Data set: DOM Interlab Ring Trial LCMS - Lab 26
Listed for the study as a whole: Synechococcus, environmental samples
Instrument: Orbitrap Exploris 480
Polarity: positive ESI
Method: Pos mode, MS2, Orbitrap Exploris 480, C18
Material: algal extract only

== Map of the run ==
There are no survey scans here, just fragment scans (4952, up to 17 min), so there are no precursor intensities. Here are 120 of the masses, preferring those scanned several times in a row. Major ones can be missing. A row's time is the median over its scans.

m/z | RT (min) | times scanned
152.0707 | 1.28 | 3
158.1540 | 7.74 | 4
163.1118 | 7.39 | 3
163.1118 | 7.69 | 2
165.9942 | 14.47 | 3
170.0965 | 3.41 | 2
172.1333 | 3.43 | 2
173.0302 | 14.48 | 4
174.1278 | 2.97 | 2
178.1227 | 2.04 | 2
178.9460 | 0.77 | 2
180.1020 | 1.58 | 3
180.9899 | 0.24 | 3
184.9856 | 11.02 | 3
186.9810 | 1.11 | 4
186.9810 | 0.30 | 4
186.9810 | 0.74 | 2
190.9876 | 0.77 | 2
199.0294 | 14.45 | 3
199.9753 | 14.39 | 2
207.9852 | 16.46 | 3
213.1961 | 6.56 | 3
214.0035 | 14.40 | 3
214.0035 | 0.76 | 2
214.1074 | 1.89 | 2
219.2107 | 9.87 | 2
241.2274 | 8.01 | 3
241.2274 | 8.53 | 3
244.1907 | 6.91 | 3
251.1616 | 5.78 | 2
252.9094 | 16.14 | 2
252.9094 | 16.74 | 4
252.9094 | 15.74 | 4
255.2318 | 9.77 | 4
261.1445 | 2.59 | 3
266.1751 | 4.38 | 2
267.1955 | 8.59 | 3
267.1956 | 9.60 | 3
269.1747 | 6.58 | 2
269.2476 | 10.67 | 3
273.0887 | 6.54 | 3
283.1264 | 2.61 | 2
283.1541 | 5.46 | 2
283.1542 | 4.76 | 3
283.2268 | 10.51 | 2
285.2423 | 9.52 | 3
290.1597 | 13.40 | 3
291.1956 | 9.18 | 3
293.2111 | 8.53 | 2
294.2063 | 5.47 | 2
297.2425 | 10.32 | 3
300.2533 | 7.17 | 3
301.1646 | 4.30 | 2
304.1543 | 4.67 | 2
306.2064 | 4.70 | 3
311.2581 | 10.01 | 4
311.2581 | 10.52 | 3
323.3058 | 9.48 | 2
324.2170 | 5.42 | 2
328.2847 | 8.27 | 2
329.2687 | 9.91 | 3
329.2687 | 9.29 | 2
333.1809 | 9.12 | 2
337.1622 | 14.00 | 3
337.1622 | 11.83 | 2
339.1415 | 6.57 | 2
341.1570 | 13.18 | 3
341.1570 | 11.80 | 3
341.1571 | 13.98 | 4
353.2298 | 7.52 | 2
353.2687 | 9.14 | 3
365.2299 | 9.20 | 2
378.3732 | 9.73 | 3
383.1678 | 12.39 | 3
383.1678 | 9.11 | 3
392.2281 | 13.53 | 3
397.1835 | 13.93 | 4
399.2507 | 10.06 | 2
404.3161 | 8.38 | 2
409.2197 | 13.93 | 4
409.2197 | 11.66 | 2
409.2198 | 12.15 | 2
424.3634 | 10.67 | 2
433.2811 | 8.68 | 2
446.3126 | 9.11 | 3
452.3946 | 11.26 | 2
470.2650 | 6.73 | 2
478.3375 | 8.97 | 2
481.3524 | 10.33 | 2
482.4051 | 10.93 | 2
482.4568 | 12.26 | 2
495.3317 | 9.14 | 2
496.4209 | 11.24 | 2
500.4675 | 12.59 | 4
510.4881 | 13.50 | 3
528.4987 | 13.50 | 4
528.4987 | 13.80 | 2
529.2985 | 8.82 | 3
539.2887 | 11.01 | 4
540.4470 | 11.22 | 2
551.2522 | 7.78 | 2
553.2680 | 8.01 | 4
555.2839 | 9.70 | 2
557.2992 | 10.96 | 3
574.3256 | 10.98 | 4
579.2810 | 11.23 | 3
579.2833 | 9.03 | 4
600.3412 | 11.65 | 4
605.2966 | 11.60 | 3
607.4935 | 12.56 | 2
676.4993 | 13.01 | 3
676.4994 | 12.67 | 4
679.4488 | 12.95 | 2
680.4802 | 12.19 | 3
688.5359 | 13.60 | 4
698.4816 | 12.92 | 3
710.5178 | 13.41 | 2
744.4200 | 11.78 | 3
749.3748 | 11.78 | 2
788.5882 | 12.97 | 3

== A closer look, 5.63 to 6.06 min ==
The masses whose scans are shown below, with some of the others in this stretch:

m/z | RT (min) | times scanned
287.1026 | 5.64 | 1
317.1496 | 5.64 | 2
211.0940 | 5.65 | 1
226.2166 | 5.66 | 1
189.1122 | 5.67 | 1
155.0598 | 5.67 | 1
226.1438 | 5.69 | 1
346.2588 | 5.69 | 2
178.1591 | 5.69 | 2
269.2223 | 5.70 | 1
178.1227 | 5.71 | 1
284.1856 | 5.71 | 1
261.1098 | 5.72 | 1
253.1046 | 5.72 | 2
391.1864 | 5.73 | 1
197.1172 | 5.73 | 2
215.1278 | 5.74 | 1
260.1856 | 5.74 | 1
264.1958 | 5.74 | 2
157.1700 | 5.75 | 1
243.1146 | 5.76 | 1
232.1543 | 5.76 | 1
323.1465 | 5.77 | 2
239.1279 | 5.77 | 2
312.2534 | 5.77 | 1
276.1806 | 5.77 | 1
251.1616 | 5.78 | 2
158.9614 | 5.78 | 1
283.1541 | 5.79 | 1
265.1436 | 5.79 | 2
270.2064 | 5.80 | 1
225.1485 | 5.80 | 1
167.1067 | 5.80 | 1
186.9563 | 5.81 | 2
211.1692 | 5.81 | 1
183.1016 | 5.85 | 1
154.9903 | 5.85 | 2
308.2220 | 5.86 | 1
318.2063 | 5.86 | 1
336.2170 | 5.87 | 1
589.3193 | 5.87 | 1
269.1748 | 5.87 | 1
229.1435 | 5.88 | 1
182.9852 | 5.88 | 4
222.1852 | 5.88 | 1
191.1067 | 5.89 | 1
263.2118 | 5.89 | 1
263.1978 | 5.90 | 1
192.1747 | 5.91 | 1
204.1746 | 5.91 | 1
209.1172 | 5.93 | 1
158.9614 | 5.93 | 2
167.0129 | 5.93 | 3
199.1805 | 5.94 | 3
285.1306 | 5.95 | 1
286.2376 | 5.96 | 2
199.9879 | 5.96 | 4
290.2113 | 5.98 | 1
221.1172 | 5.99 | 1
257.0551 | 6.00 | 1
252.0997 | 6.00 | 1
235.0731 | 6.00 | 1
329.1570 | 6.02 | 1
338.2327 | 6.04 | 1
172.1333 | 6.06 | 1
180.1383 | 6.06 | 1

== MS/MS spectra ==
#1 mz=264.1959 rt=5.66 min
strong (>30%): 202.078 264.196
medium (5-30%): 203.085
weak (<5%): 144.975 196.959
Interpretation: Ion formula probably C16H26NO2+.

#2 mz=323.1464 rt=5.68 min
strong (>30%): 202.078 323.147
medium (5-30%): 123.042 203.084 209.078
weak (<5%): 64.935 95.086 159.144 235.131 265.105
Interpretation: Ion formula probably C15H24NaO6+. This spectrum alone may not be enough to confirm it.

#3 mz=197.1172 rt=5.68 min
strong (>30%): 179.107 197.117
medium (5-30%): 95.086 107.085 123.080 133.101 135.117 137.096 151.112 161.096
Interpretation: Putatively Loliolide (C11H16O3, [M+H]+): CC1(C)CC(O)CC2(C)OC(=O)C=C12. (Organoheterocyclic compounds / Benzofurans).
Annotated peaks:
  95.086 C7H11+
  107.085 C8H11+
  123.080 C8H11O+
  133.101 C10H13+
  135.117 C10H15+
  137.096 C9H13O+
  151.112 C10H15O+
  161.096 C11H13O+
  179.107 C11H15O2+
  197.117 precursor

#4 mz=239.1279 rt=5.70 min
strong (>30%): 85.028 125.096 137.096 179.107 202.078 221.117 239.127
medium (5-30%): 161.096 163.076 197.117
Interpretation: Ion formula C13H19O4+; adduct and structure open. Confidence 0.99.
Annotated peaks:
  85.028 C4H5O2+
  125.096 C8H13O+
  137.096 C9H13O+
  161.096 C11H13O+
  163.076 C10H11O2+
  179.107 C11H15O2+
  197.117 C11H17O3+
  221.117 C13H17O3+
  239.127 precursor

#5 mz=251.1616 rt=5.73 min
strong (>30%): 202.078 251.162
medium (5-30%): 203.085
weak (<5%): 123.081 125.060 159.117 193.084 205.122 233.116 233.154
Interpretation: No confident formula. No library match.

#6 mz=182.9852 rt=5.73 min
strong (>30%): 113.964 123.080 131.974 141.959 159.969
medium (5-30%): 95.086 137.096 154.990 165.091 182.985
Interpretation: Neutral losses: CO to 154.990. No confident formula. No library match.

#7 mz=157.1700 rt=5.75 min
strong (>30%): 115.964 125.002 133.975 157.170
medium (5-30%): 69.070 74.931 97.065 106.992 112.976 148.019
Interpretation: Small ions: 69.070 C5H9+. No confident formula. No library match.

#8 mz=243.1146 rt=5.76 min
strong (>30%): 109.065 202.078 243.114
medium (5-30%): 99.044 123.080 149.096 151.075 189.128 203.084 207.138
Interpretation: Ion formula probably C13H20ClO2+. This spectrum alone may not be enough to confirm it. Confidence 0.77.
Annotated peaks:
  99.044 C5H7O2+
  109.065 C7H9O+
  123.080 C8H11O+
  149.096 C10H13O+
  151.075 C9H11O2+
  189.128 C13H17O+
  207.138 C13H19O2+
  243.114 precursor

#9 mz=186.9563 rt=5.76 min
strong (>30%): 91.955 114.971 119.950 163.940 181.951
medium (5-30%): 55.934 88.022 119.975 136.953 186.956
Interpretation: Reads as inorganic or metal-containing ion. Confidence 0.80.

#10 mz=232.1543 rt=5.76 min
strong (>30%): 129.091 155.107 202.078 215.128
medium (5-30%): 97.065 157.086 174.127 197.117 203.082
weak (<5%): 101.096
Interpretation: Ion formula probably C11H22NO4+. Confidence 0.78.
Annotated peaks:
  97.065 C6H9O+
  101.096 C6H13O+
  129.091 C7H13O2+
  155.107 C9H15O2+
  157.086 C8H13O3+
  197.117 C11H17O3+
  215.128 C11H19O4+

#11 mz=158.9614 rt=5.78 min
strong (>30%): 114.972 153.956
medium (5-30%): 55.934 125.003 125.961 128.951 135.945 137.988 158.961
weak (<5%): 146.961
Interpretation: Reads as salt cluster ion. Confidence 0.80.

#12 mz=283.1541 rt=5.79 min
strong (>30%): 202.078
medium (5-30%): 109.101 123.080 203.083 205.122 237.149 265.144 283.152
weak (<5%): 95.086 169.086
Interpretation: Ion formula C15H23O5+; adduct and structure open. Another ion of the same compound would help confirm this. Some main peaks are unassigned, so the spectrum may be mixed.

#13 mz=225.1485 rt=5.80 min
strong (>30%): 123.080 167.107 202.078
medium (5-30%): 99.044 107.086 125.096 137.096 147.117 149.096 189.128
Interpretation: Ion C13H21O3+, likely [M+H]+ of C13H20O3; structure open. Confidence 0.83.
Annotated peaks:
  99.044 C5H7O2+
  107.086 C8H11+
  123.080 C8H11O+
  125.096 C8H13O+
  137.096 C9H13O+
  147.117 C11H15+
  149.096 C10H13O+
  167.107 C10H15O2+
  189.128 C13H17O+

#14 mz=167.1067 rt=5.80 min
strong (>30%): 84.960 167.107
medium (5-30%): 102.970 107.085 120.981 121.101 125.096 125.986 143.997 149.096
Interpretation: Ion C10H15O2+, likely [M+H]+ of C10H14O2; structure open.

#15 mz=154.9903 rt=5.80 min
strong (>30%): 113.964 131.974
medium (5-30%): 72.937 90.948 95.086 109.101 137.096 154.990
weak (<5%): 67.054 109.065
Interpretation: Reads as iron adduct ion (FeC4H7N2O+). Confidence 0.92.

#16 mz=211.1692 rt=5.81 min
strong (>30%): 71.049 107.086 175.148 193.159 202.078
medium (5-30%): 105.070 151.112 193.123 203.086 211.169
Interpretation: Ion formula C13H23O2+; adduct and structure open. Confidence 1.00.
Annotated peaks:
  71.049 C4H7O+
  105.070 C8H9+
  107.086 C8H11+
  151.112 C10H15O+
  175.148 C13H19+
  193.159 C13H21O+
  211.169 precursor

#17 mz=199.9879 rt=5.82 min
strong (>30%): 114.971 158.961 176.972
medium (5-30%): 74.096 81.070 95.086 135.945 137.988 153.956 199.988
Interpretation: Reads as inorganic or metal-containing ion. Confidence 0.80.

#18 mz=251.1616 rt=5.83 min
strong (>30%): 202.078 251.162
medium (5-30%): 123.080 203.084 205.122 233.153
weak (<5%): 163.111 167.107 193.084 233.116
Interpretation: No confident formula. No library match.

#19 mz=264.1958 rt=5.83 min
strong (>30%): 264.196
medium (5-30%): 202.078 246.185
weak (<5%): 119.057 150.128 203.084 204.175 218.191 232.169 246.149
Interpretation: Ion C16H26NO2+, likely [M+H]+ of C16H25NO2; structure open. Confidence 0.84.
Annotated peaks:
  150.128 C10H16N+
  204.175 C14H22N+
  218.191 C15H24N+
  232.169 C15H22NO+
  246.185 C16H24NO+
  264.196 precursor
Candidates for C16H25NO2 [M+H]+, with the chance of each:
  Lycodoline, CC1CC2CC(=O)C3CCCN4CCCC2(O)C34C1: 10%
  Fawcettimine, CC1CC2CC(=O)C3CCCN4CCCC23C4(O)C1: 8%
  CC1CC(O)C23CCCN4CCCC42C(=O)CC3C1: 4%
  CC1CCC2(O)N3CCCC4C(=O)CC1C42CCC3: 3%
  not listed: 75%

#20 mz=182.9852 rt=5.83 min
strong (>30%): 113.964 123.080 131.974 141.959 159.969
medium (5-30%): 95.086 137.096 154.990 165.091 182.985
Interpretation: Reads as iron adduct ion (FeC5H7N2O2+). A better scan would help confirm this. Confidence 0.92.

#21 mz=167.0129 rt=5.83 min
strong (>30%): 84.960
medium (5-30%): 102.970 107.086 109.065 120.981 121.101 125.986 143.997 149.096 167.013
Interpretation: Reads as inorganic or metal-containing ion. Confidence 0.80.

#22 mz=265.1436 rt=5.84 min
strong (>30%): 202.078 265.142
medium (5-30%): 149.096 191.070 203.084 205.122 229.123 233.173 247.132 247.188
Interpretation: Ion C15H21O4+, likely [M+H]+ of C15H20O4; structure open.

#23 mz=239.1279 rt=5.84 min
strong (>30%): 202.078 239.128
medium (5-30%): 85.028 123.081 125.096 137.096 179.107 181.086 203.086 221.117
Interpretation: Ion formula C13H19O4+; adduct and structure open. Confidence 0.99.
Annotated peaks:
  85.028 C4H5O2+
  123.081 C8H11O+
  125.096 C8H13O+
  137.096 C9H13O+
  179.107 C11H15O2+
  181.086 C10H13O3+
  221.117 C13H17O3+
  239.128 precursor

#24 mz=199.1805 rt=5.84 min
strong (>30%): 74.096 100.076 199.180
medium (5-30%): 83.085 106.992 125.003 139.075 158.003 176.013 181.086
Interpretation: [M+H]+ of C11H22N2O; a weak lead is 3-cyclohexyl-1,1-diethylurea, CCN(CC)C(=O)NC1CCCCC1 or something close to it. Confidence 0.50. Class: Organic carbonic acids and derivatives.
Annotated peaks:
  74.096 C4H12N+
  83.085 C6H11+
  100.076 C5H10NO+
  199.180 precursor
Candidates for C11H22N2O [M+H]+, with the chance of each:
  3-cyclohexyl-1,1-diethylurea, CCN(CC)C(=O)NC1CCCCC1: 47%
  not listed: 53%

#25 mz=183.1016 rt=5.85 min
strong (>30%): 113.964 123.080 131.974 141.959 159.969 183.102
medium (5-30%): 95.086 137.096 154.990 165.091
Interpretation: Ion formula C10H15O3+; adduct and structure open. A better scan would help confirm this. Some main peaks are unassigned, so the spectrum may be mixed.

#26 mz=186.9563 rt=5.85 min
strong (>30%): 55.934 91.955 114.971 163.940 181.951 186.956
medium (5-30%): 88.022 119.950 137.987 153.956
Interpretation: Reads as inorganic or metal-containing ion. Confidence 0.80.

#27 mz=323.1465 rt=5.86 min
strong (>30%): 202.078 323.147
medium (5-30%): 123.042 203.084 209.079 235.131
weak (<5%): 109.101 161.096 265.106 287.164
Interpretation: Ion formula probably C15H24NaO6+.

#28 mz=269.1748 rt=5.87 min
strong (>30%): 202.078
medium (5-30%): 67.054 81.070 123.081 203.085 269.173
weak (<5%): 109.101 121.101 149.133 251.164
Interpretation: Ion formula probably C15H25O4+. Some main peaks are unassigned, so the spectrum may be mixed.

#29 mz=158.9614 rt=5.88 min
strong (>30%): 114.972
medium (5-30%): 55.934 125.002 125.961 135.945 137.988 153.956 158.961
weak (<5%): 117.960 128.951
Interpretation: Reads as salt cluster ion. Confidence 0.80.

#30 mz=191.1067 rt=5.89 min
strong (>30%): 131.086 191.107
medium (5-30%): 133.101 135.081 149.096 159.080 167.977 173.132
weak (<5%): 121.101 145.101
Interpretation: Ion formula C12H15O2+; adduct and structure open. Confidence 1.00.
Annotated peaks:
  121.101 C9H13+
  131.086 C10H11+
  133.101 C10H13+
  135.081 C9H11O+
  145.101 C11H13+
  149.096 C10H13O+
  159.080 C11H11O+
  191.107 precursor

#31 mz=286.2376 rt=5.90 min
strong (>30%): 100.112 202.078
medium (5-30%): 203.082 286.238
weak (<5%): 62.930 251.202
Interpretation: Ion formula C16H32NO3+; adduct and structure open. A better scan would help confirm this. Some main peaks are unassigned, so the spectrum may be mixed.

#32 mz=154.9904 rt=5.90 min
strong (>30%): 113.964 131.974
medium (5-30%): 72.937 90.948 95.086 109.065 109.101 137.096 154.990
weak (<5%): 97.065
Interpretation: Reads as iron adduct ion (FeC4H7N2O+). Confidence 0.92.

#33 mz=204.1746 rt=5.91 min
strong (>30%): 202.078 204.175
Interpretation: Ion formula C14H22N+; adduct and structure open. Another ion of the same compound would help confirm this.

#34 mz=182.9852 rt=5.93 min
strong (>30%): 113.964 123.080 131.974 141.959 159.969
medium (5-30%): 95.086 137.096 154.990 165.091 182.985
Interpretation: Reads as iron adduct ion (FeC5H7N2O2+). A better scan would help confirm this. Confidence 0.92.

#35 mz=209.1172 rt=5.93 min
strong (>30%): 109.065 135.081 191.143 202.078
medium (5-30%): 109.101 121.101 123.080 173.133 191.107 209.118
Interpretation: Ion formula C12H17O3+; adduct and structure open. Confidence 0.99.
Annotated peaks:
  109.065 C7H9O+
  109.101 C8H13+
  121.101 C9H13+
  123.080 C8H11O+
  135.081 C9H11O+
  191.107 C12H15O2+
  209.118 precursor

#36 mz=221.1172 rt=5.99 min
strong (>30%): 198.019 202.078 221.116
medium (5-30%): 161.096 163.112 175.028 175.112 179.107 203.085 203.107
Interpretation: Ion C13H17O3+, likely [M+H]+ of C13H16O3; structure open. Some main peaks are unassigned, so the spectrum may be mixed.

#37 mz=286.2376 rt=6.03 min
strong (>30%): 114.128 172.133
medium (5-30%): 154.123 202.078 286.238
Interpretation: Ion C16H32NO3+, likely [M+H]+ of C16H31NO3; structure open. Confidence 0.72.
Annotated peaks:
  114.128 C7H16N+
  154.123 C9H16NO+
  172.133 C9H18NO2+
  286.238 precursor

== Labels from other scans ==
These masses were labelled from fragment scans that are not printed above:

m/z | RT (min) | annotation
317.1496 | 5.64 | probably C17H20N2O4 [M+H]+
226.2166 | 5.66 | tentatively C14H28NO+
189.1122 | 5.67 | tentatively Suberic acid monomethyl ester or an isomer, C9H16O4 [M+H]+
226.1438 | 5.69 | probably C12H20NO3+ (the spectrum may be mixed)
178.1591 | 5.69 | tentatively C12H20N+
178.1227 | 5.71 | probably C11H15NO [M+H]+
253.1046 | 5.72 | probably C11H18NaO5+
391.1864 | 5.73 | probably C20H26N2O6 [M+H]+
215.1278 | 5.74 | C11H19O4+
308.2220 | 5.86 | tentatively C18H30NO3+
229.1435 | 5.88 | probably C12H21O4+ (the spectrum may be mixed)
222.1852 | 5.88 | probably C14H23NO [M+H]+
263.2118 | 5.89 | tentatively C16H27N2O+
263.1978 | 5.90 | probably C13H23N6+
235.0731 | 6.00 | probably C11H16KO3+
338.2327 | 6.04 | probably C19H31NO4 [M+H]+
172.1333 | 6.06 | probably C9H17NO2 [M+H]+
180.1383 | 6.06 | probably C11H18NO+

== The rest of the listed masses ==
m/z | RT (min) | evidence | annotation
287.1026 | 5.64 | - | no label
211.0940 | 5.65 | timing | probably [M+Na]+ of the molecule that gives 189.1122 (tentatively Suberic acid monomethyl ester or an isomer)
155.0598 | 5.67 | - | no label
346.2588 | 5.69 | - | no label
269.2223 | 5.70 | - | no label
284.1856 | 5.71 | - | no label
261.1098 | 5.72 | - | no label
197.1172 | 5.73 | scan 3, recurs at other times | putatively Loliolide, C11H16O3 [M+H]+ (perhaps background, or a peak's tail)
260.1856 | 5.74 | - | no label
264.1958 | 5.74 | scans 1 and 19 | probably C16H25NO2 [M+H]+
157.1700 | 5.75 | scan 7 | no label
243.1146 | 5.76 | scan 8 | tentatively C13H20ClO2+
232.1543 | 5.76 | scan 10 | tentatively C11H22NO4+
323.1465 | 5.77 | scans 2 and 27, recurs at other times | tentatively C15H24NaO6+ (perhaps background, or a peak's tail)
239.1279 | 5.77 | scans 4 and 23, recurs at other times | C13H19O4+ (perhaps background, or a peak's tail)
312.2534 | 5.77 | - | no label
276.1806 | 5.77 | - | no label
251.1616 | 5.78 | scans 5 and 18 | no label
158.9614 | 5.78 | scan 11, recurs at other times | probably a salt cluster ion (perhaps background, or a peak's tail)
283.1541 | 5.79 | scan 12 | probably C15H23O5+ (the spectrum may be mixed)
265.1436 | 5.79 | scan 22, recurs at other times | probably C15H20O4 [M+H]+ (perhaps background, or a peak's tail)
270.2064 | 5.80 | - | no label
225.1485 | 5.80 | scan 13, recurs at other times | probably C13H20O3 [M+H]+ (perhaps background, or a peak's tail)
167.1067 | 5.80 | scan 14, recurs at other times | probably C10H14O2 [M+H]+ (perhaps background, or a peak's tail)
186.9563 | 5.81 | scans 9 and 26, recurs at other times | probably an inorganic or metal-containing ion (perhaps background, or a peak's tail)
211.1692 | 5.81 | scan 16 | C13H23O2+
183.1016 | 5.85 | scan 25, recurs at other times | probably C10H15O3+ (the spectrum may be mixed) (perhaps background, or a peak's tail)
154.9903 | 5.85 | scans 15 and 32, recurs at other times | probably an iron adduct ion (perhaps background, or a peak's tail)
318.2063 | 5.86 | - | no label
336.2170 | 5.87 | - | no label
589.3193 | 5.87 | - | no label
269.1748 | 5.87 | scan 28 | tentatively C15H25O4+ (the spectrum may be mixed)
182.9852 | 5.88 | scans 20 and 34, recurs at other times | probably an iron adduct ion (perhaps background, or a peak's tail)
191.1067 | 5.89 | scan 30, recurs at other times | C12H15O2+ (perhaps background, or a peak's tail)
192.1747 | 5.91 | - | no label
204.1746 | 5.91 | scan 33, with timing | probably [M+H-H2O]+ of the molecule that gives 222.1852 (C14H23NO)
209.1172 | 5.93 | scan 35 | C12H17O3+
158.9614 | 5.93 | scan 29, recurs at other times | probably a salt cluster ion (perhaps background, or a peak's tail)
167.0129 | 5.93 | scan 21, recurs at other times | probably an inorganic or metal-containing ion (perhaps background, or a peak's tail)
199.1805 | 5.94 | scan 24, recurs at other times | tentatively 3-cyclohexyl-1,1-diethylurea or an isomer, C11H22N2O [M+H]+ (perhaps background, or a peak's tail)
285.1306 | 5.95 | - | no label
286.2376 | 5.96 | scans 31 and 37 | probably C16H31NO3 [M+H]+
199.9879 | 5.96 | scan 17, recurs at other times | probably an inorganic or metal-containing ion (perhaps background, or a peak's tail)
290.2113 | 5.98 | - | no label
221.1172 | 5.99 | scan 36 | probably C13H16O3 [M+H]+ (the spectrum may be mixed)
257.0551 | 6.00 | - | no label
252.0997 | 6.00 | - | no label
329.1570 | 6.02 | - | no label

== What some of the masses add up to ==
- At 5.67 min, 2 masses probably come from one molecule, tentatively Suberic acid monomethyl ester or an isomer (C9H16O4): 189.1122 [M+H]+ and 211.0940 [M+Na]+.
- At 5.88 min, 2 masses probably come from one molecule, C14H23NO: 222.1852 [M+H]+ and 204.1746 [M+H-H2O]+.